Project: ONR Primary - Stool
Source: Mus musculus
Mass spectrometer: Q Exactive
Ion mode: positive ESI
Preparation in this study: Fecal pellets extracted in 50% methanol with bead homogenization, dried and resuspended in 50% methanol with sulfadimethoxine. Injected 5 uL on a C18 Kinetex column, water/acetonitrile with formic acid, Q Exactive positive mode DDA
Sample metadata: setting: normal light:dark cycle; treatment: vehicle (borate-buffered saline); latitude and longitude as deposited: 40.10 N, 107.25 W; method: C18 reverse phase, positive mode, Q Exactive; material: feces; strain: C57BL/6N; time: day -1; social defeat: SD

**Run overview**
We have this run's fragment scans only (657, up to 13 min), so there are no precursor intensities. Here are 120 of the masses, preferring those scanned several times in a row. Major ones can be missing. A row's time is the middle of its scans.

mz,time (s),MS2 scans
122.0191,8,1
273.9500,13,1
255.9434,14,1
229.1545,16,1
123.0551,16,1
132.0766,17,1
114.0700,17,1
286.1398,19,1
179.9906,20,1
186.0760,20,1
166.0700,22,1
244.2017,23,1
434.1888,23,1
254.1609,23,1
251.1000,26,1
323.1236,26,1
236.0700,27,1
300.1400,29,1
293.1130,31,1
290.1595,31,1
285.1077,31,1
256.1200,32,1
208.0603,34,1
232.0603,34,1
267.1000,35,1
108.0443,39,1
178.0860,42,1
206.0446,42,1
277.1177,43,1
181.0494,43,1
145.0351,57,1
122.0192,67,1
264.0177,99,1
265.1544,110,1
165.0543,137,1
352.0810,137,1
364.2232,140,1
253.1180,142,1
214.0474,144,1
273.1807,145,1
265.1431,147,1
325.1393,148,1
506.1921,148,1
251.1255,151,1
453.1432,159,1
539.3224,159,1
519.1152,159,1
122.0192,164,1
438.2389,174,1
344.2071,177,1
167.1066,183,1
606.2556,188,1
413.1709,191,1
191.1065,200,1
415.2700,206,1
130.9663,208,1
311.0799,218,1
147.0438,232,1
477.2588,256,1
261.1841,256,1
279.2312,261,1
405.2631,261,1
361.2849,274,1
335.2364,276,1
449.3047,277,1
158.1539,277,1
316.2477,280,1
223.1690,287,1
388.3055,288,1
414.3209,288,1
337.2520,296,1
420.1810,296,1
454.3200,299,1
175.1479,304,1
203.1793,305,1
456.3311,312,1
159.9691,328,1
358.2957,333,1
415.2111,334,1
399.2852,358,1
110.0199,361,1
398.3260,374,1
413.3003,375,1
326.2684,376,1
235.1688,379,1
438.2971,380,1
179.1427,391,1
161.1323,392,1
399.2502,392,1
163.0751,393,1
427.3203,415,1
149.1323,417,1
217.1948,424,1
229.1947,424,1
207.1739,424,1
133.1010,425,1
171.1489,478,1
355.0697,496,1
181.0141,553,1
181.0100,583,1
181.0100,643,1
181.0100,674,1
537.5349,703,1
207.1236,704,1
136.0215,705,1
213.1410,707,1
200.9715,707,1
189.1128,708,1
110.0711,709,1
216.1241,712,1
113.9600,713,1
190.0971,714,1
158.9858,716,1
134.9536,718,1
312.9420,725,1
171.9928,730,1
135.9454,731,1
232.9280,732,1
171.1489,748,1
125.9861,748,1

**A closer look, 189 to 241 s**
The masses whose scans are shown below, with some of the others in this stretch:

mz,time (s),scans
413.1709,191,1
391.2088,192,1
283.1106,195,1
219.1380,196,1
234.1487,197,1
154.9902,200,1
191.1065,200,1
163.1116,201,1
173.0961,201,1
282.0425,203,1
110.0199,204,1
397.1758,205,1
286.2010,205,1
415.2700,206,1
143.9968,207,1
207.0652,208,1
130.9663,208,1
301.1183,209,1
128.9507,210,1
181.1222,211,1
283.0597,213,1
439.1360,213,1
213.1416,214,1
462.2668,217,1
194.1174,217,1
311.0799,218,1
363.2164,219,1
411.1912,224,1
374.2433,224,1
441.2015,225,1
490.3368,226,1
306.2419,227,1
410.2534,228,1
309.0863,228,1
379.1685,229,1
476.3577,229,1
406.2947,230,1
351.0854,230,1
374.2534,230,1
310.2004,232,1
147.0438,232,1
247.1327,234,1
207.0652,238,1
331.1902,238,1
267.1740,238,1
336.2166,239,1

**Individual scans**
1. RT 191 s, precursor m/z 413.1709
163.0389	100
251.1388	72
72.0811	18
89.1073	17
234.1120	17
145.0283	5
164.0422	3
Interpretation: Tentatively Dicaffeoylputrescine, O=C(C=Cc1ccc(O)c(O)c1)NCCCCNC(=O)C=Cc1ccc(O)c(O)c1 (C22H24N2O6, [M+H]+). (p = 0.65).
Annotated peaks: 72.0811: C4H10N+ | 89.1073: C4H13N2+ | 145.0283: C9H5O2+ | 163.0389: C9H7O3+ | 234.1120: C13H16NO3+ | 251.1388: C13H19N2O3+
Structure candidates for C22H24N2O6 [M+H]+, most likely first: Dicaffeoylputrescine, O=C(C=Cc1ccc(O)c(O)c1)NCCCCNC(=O)C=Cc1ccc(O)c(O)c1: 0.65 | none of these: 0.35

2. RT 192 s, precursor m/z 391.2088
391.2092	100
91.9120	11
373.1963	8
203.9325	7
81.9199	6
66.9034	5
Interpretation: Ion formula probably C20H32NaO6+.

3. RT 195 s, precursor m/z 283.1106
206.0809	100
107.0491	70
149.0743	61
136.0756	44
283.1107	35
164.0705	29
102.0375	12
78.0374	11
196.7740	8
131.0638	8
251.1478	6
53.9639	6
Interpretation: C13H19N2O3S+; most likely C13H18N2O3S as [M+H]+. No structure assigned. (p = 0.97).
Annotated peaks: 78.0374: C2H8NS+ | 102.0375: C4H8NS+ | 107.0491: C7H7O+ | 131.0638: C5H11N2S+ | 136.0756: C8H10NO+ | 149.0743: C5H13N2OS+ | 164.0705: C9H10NO2+ | 206.0809: C11H12NO3+ (loss of C2H7NS) | 283.1107: C13H19N2O3S+ (precursor)
Structure candidates for C13H18N2O3S [M+H]+, most likely first: O=C(CCN=C(O)Cc1ccc(O)cc1)NCCS (in silico): 0.12 | none of these: 0.88

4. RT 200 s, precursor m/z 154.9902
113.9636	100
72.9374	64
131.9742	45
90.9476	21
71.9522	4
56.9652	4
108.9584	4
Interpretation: Likely inorganic or metal-containing ion. (p = 0.80)

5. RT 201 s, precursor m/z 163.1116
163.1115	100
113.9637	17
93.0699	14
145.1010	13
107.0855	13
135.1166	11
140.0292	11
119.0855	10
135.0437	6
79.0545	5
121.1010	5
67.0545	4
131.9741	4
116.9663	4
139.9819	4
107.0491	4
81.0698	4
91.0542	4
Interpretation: Ion formula C11H15O+; adduct and structure open. (p = 1.00).
Annotated peaks: 67.0545: C5H7+ (loss of C6H8O) | 79.0545: C6H7+ (loss of C5H8O) | 81.0698: C6H9+ (loss of C5H6O) | 91.0542: C7H7+ (loss of C4H8O) | 93.0699: C7H9+ (loss of C4H6O) | 107.0491: C7H7O+ (loss of C4H8) | 107.0855: C8H11+ (loss of C3H4O) | 119.0855: C9H11+ (loss of C2H4O) | 121.1010: C9H13+ (loss of C2H2O) | 135.1166: C10H15+ (loss of CO) | 145.1010: C11H13+ (loss of H2O) | 163.1115: C11H15O+ (precursor)

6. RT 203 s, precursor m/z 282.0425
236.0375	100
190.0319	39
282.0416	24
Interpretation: Mass differences fit CH2O2 to 236.0375. Ranked ion formulas (unconfirmed): C12H12NO5S+, score 0.74. The first would be C12H11NO5S as [M+H]+. Assuming C12H12NO5S+: fragment formulas: 236.0375 C11H10NO3S+, 190.0319 C10H8NOS+.

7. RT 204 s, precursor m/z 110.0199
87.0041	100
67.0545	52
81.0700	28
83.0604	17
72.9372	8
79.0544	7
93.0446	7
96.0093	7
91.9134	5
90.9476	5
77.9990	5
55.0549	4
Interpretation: Likely inorganic or metal-containing ion. This scan alone may not settle the call. (p = 0.90)

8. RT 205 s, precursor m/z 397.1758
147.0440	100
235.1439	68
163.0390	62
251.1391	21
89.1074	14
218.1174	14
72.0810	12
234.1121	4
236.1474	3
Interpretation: [M+H]+ of C22H24N2O5, probably O=C(C=Cc1ccc(O)cc1)NCCCCNC(=O)C=Cc1ccc(O)c(O)c1. (p = 0.75). Likely class: Cinnamic acids and derivatives.
Annotated peaks: 72.0810: C4H10N+ | 89.1074: C4H13N2+ | 147.0440: C9H7O2+ coumaroyl acylium | 163.0390: C9H7O3+ caffeoyl acylium | 218.1174: C13H16NO2+ | 235.1439: C13H19N2O2+ | 251.1391: C13H19N2O3+
Structure candidates for C22H24N2O5 [M+H]+, most likely first: O=C(C=Cc1ccc(O)cc1)NCCCCNC(=O)C=Cc1ccc(O)c(O)c1: 0.75 | none of these: 0.25

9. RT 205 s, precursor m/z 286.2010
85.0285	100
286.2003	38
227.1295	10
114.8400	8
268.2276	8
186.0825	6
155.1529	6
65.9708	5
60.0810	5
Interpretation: [M+H]+ of CAR 8:1, C15H27NO4 (rule-based lipid annotation).
Annotated peaks: 60.0810: C3H10N+ | 85.0285: C4H5O2+ | 286.2003: C15H28NO4+ (precursor)

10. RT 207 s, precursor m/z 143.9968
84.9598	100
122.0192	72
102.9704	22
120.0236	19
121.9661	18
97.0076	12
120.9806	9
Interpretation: Likely inorganic or metal-containing ion. This scan alone may not settle the call. (p = 0.78)

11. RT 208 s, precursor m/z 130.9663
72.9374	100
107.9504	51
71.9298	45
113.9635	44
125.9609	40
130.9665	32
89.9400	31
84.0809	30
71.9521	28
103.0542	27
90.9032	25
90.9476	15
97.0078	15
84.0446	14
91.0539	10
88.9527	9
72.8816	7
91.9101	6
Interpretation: Likely inorganic or metal-containing ion. (p = 0.80)

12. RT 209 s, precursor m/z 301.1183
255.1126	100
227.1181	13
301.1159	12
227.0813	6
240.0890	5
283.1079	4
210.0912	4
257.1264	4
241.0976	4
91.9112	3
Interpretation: C16H17N2O4+; most likely C16H16N2O4 as [M+H]+. No structure assigned. (p = 0.84).
Annotated peaks: 227.0813: C13H11N2O2+ (loss of C3H6O2) | 227.1181: C14H15N2O+ (loss of C2H2O3) | 255.1126: C15H15N2O2+ (loss of CH2O2) | 283.1079: C16H15N2O3+ (loss of H2O) | 301.1159: C16H17N2O4+ (precursor)
Structure candidates for C16H16N2O4 [M+H]+, most likely first: C=CC1=C(C)C(=CC2=C(C)C(=CCC(=O)O)C(=O)N2)NC1=O (in silico): 0.05 | C=CC1=C(C)C(=O)NC1=CC1=C(C)C(=CCC(=O)O)C(=O)N1 (in silico): 0.05 | none of these: 0.90

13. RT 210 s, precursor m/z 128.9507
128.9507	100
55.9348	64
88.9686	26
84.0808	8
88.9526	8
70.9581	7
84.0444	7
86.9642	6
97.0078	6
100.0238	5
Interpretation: Likely inorganic or metal-containing ion. (p = 0.80)

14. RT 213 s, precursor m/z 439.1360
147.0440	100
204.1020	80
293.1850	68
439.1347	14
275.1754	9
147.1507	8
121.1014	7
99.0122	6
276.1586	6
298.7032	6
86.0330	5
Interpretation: Ion formula probably C22H24NaO8+. Another ion of the same compound would help confirm this. Some main peaks are unassigned, so the spectrum may be mixed.

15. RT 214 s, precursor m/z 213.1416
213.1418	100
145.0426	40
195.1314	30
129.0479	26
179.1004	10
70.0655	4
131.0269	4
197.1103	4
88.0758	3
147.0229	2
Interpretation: Mass differences fit H2O to 195.1314. Fragments with one fitting formula: 70.0655 C4H8N+.

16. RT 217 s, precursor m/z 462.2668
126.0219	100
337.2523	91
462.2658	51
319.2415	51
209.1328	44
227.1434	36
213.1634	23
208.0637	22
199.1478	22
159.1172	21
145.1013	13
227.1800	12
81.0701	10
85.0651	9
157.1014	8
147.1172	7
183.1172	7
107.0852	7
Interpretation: Ion formula probably C26H40NO4S+. (p = 0.64).
Annotated peaks: 81.0701: C6H9+ | 85.0651: C5H9O+ | 107.0852: C8H11+ | 126.0219: C2H8NO3S+ | 145.1013: C11H13+ | 147.1172: C11H15+ | 157.1014: C12H13+ | 159.1172: C12H15+ | 183.1172: C14H15+ | 199.1478: C15H19+ | 208.0637: C7H14NO4S+ | 209.1328: C16H17+ | 213.1634: C16H21+ | 227.1434: C16H19O+ | 227.1800: C17H23+ | 319.2415: C24H31+ | 337.2523: C24H33O+ | 462.2658: C26H40NO4S+ (precursor)

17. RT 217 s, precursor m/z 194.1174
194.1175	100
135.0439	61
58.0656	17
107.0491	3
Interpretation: Tentatively (4-carboxyphenyl)methyl-trimethylazanium, C[N+](C)(C)Cc1ccc(C(=O)O)cc1 (C11H16NO2, [M]+). (p = 0.58).
Annotated peaks: 58.0656: C3H8N+ | 107.0491: C7H7O+ (loss of C4H9NO) | 135.0439: C8H7O2+ (loss of C3H9N) | 194.1175: C11H16NO2+ (precursor)
Structure candidates for C11H16NO2 [M]+, most likely first: (4-carboxyphenyl)methyl-trimethylazanium, C[N+](C)(C)Cc1ccc(C(=O)O)cc1: 0.58 | (3-carboxyphenyl)methyl-trimethylazanium, C[N+](C)(C)Cc1cccc(C(=O)O)c1: 0.06 | none of these: 0.36

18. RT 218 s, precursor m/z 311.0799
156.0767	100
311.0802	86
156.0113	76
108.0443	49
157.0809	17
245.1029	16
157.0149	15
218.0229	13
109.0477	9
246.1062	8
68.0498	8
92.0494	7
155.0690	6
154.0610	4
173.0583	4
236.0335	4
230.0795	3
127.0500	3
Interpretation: [M+H]+ of C12H14N4O4S, probably Sulfadimethoxine, COc1cc(NS(=O)(=O)c2ccc(N)cc2)nc(OC)n1. (p = 0.79).
Annotated peaks: 68.0498: C4H6N+ | 92.0494: C6H6N+ | 108.0443: C6H6NO+ | 154.0610: C6H8N3O2+ | 156.0113: C6H6NO2S+ | 156.0767: C6H10N3O2+ | 218.0229: C6H8N3O4S+ (loss of C6H7N) | 245.1029: C12H13N4O2+ (loss of H2O2S) | 311.0802: C12H15N4O4S+ (precursor)
Structure candidates for C12H14N4O4S [M+H]+, most likely first: Sulfadimethoxine, COc1cc(NS(=O)(=O)c2ccc(N)cc2)nc(OC)n1: 0.79 | sulphamoprine, COc1cc(OC)nc(NS(=O)(=O)c2ccc(N)cc2)n1: 0.09 | Sulfadoxine, COc1ncnc(NS(=O)(=O)c2ccc(N)cc2)c1OC: 0.05 | none of these: 0.07

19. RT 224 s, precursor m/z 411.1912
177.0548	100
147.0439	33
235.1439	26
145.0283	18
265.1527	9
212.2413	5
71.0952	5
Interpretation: [M+H]+ of C23H26N2O5, probably COc1cc(C=CC(=O)NCCCCNC(=O)C=Cc2ccc(O)cc2)ccc1O. (p = 0.72).
Annotated peaks: 145.0283: C9H5O2+ | 147.0439: C9H7O2+ coumaroyl acylium | 177.0548: C10H9O3+ feruloyl acylium | 235.1439: C13H19N2O2+
Structure candidates for C23H26N2O5 [M+H]+, most likely first: COc1cc(C=CC(=O)NCCCCNC(=O)C=Cc2ccc(O)cc2)ccc1O: 0.72 | Coumaroyl feruloylputrescine, COc1cc(C=CC(=O)N(CCCCN)C(=O)C=Cc2ccc(O)cc2)ccc1O: 0.04 | none of these: 0.24

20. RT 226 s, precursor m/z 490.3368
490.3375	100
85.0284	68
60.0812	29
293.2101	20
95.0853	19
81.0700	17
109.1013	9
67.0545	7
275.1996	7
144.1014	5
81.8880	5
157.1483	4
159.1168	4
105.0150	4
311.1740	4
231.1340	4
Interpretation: A weak lead: CAR 18:1;O4, C25H47NO8, [M+H]+. (p = 0.84).
Annotated peaks: 60.0812: C3H10N+ | 67.0545: C5H7+ | 81.0700: C6H9+ | 85.0284: C4H5O2+ | 95.0853: C7H11+ | 109.1013: C8H13+ | 144.1014: C7H14NO2+ | 159.1168: C12H15+ | 490.3375: C25H48NO8+ (precursor)

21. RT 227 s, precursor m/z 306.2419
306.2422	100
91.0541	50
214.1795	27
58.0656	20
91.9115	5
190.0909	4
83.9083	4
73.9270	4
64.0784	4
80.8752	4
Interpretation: C19H32NO2+; most likely C19H32NO2 as [M]+. No structure assigned. (p = 0.95). Likely class: Benzene and substituted derivatives.
Annotated peaks: 58.0656: C3H8N+ | 91.0541: C7H7+ | 214.1795: C12H24NO2+ (loss of C7H8) | 306.2422: C19H32NO2+ (precursor)
Structure candidates for C19H32NO2 [M]+, most likely first: C[N+](C)(CCCCCCCCCC(=O)O)Cc1ccccc1 (in silico): 0.21 | none of these: 0.79

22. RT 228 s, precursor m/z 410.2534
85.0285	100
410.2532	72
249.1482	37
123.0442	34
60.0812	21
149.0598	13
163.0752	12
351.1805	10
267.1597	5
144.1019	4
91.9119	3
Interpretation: acylcarnitine; CAR 15:4;O2; C22H35NO6; [M+H]+.
Annotated peaks: 60.0812: C3H10N+ | 85.0285: C4H5O2+ | 123.0442: C7H7O2+ | 149.0598: C9H9O2+ | 163.0752: C10H11O2+ | 249.1482: C15H21O3+ | 267.1597: C15H23O4+ | 351.1805: C19H27O6+ (loss of C3H9N) | 410.2532: C22H36NO6+ (precursor)

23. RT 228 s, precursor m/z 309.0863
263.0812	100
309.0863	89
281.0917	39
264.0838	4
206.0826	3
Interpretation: [M+H]+ of C17H12N2O4, probably Flazin, O=C(O)c1cc2c([nH]c3ccccc32)c(-c2ccc(CO)o2)n1. (p = 0.75).
Annotated peaks: 263.0812: C16H11N2O2+ (loss of CH2O2) | 281.0917: C16H13N2O3+ (loss of CO) | 309.0863: C17H13N2O4+ (precursor)
Structure candidates for C17H12N2O4 [M+H]+, most likely first: Flazin, O=C(O)c1cc2c([nH]c3ccccc32)c(-c2ccc(CO)o2)n1: 0.75 | none of these: 0.25

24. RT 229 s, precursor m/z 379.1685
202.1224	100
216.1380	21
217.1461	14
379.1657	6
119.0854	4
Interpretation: Ion formula probably C19H27N2O4S+. This scan alone may not settle the call. (p = 0.87).
Annotated peaks: 202.1224: C13H16NO+ | 216.1380: C14H18NO+ | 217.1461: C14H19NO+• | 379.1657: C19H27N2O4S+ (precursor)
Structure candidates for C19H28N2O5S [M+H-H2O]+, most likely first: CC(C)(CO)C(O)C(=O)NCCC(=O)NCCSC(=O)Cc1ccccc1 (in silico): 0.11 | none of these: 0.89

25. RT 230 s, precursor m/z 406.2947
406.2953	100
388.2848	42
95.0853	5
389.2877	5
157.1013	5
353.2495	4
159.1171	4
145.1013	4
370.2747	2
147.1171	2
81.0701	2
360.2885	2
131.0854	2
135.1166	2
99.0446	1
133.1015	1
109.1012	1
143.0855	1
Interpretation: C24H40NO4+; most likely C24H39NO4 as [M+H]+. No structure assigned. (p = 0.85).
Annotated peaks: 81.0701: C6H9+ | 95.0853: C7H11+ | 145.1013: C11H13+ | 147.1171: C11H15+ | 157.1013: C12H13+ | 159.1171: C12H15+ | 360.2885: C23H38NO2+ (loss of CH2O2) | 370.2747: C24H36NO2+ (loss of 2 H2O) | 388.2848: C24H38NO3+ (loss of H2O) | 406.2953: C24H40NO4+ (precursor)
Structure candidates for C24H39NO4 [M+H]+, most likely first: CC(CCC(=O)O)C1CCC2C3NC(=O)CC4CC(O)CCC4(C)C3CCC12C: 0.14 | CC(CCC(=O)O)C1CCC2C3C(=NO)CC4CC(O)CCC4(C)C3CCC12C: 0.10 | CC(CCC(=O)O)C1CCC2C3CCC4CC(O)CCC4(C)C3CC(=O)NC12C: 0.04 | none of these: 0.72

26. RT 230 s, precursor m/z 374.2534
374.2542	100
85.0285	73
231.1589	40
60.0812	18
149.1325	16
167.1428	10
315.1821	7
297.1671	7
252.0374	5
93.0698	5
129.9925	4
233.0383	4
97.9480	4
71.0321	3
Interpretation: [M+H]+ of CAR 12:1;O2, C19H35NO6 (rule-based lipid annotation). The places of the oxygens and of any double bond are not determined.
Annotated peaks: 60.0812: C3H10N+ | 85.0285: C4H5O2+ | 93.0698: C7H9+ | 149.1325: C11H17+ | 167.1428: C11H19O+ | 231.1589: C12H23O4+ | 374.2542: C19H36NO6+ (precursor)

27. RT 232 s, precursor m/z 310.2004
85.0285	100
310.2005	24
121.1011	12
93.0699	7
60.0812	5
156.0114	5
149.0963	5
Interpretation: Lipid: CAR 10:3 (C17H27NO4, [M+H]+).
Annotated peaks: 60.0812: C3H10N+ | 85.0285: C4H5O2+ | 93.0699: C7H9+ | 121.1011: C9H13+ | 149.0963: C10H13O+ | 310.2005: C17H28NO4+ (precursor)

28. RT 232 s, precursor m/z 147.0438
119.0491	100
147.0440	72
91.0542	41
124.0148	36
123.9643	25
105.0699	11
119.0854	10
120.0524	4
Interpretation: Ion formula C9H7O2+; adduct and structure open. (p = 1.00).
Annotated peaks: 91.0542: C7H7+ (loss of C2O2) | 119.0491: C8H7O+ (loss of CO) | 147.0440: C9H7O2+ (precursor)

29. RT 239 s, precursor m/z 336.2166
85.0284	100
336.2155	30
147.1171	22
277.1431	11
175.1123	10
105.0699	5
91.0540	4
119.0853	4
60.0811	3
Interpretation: Ion formula C19H30NO4+; adduct and structure open. (p = 1.00).
Annotated peaks: 85.0284: C4H5O2+ | 91.0540: C7H7+ | 105.0699: C8H9+ | 147.1171: C11H15+ | 175.1123: C12H15O+ | 277.1431: C16H21O4+ (loss of C3H9N) | 336.2155: C19H30NO4+ (precursor)

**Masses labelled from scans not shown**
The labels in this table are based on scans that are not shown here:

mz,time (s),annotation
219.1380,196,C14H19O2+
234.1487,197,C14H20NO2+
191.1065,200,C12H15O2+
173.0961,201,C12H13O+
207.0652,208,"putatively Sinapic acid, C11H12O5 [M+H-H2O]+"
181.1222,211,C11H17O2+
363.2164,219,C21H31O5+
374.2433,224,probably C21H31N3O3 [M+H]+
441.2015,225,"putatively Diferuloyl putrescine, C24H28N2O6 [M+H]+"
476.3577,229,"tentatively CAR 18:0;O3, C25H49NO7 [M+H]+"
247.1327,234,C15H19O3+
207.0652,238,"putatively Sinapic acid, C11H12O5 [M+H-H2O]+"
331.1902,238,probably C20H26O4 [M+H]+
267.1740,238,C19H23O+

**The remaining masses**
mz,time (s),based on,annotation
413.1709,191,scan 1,"tentatively Dicaffeoylputrescine, C22H24N2O6 [M+H]+"
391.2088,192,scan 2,tentatively C20H32NaO6+
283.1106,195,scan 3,probably C13H18N2O3S [M+H]+
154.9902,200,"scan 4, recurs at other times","probably an inorganic or metal-containing ion (perhaps background, or a peak's tail)"
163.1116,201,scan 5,C11H15O+
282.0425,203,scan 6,unassigned
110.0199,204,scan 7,probably an inorganic or metal-containing ion
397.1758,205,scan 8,"likely O=C(C=Cc1ccc(O)cc1)NCCCCNC(=O)C=Cc1ccc(O)c(O)c1, C22H24N2O5 [M+H]+"
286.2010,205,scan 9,"CAR 8:1, C15H27NO4 [M+H]+"
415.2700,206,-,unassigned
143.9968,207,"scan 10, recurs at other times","probably an inorganic or metal-containing ion (perhaps background, or a peak's tail)"
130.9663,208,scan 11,probably an inorganic or metal-containing ion
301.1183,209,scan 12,probably C16H16N2O4 [M+H]+
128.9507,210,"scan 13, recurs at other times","probably an inorganic or metal-containing ion (perhaps background, or a peak's tail)"
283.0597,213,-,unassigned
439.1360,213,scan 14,tentatively C22H24NaO8+ (the spectrum may be mixed)
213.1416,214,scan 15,unassigned
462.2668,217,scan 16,tentatively C26H40NO4S+
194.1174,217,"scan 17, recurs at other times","tentatively (4-carboxyphenyl)methyl-trimethylazanium, C11H16NO2 [M]+, usually a lab contaminant (perhaps background, or a peak's tail)"
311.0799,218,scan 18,"likely Sulfadimethoxine, C12H14N4O4S [M+H]+, often an added standard"
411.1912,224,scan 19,"likely COc1cc(C=CC(=O)NCCCCNC(=O)C=Cc2ccc(O)cc2)ccc1O, C23H26N2O5 [M+H]+"
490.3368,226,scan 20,"tentatively CAR 18:1;O4, C25H47NO8 [M+H]+"
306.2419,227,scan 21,probably C19H32NO2 [M]+
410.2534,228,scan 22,"CAR 15:4;O2, C22H35NO6 [M+H]+"
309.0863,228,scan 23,"likely Flazin, C17H12N2O4 [M+H]+"
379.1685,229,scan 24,tentatively C19H27N2O4S+
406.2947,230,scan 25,probably C24H39NO4 [M+H]+
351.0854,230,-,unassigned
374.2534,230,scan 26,"CAR 12:1;O2, C19H35NO6 [M+H]+"
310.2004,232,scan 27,"CAR 10:3, C17H27NO4 [M+H]+"
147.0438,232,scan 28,C9H7O2+
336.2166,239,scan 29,C19H30NO4+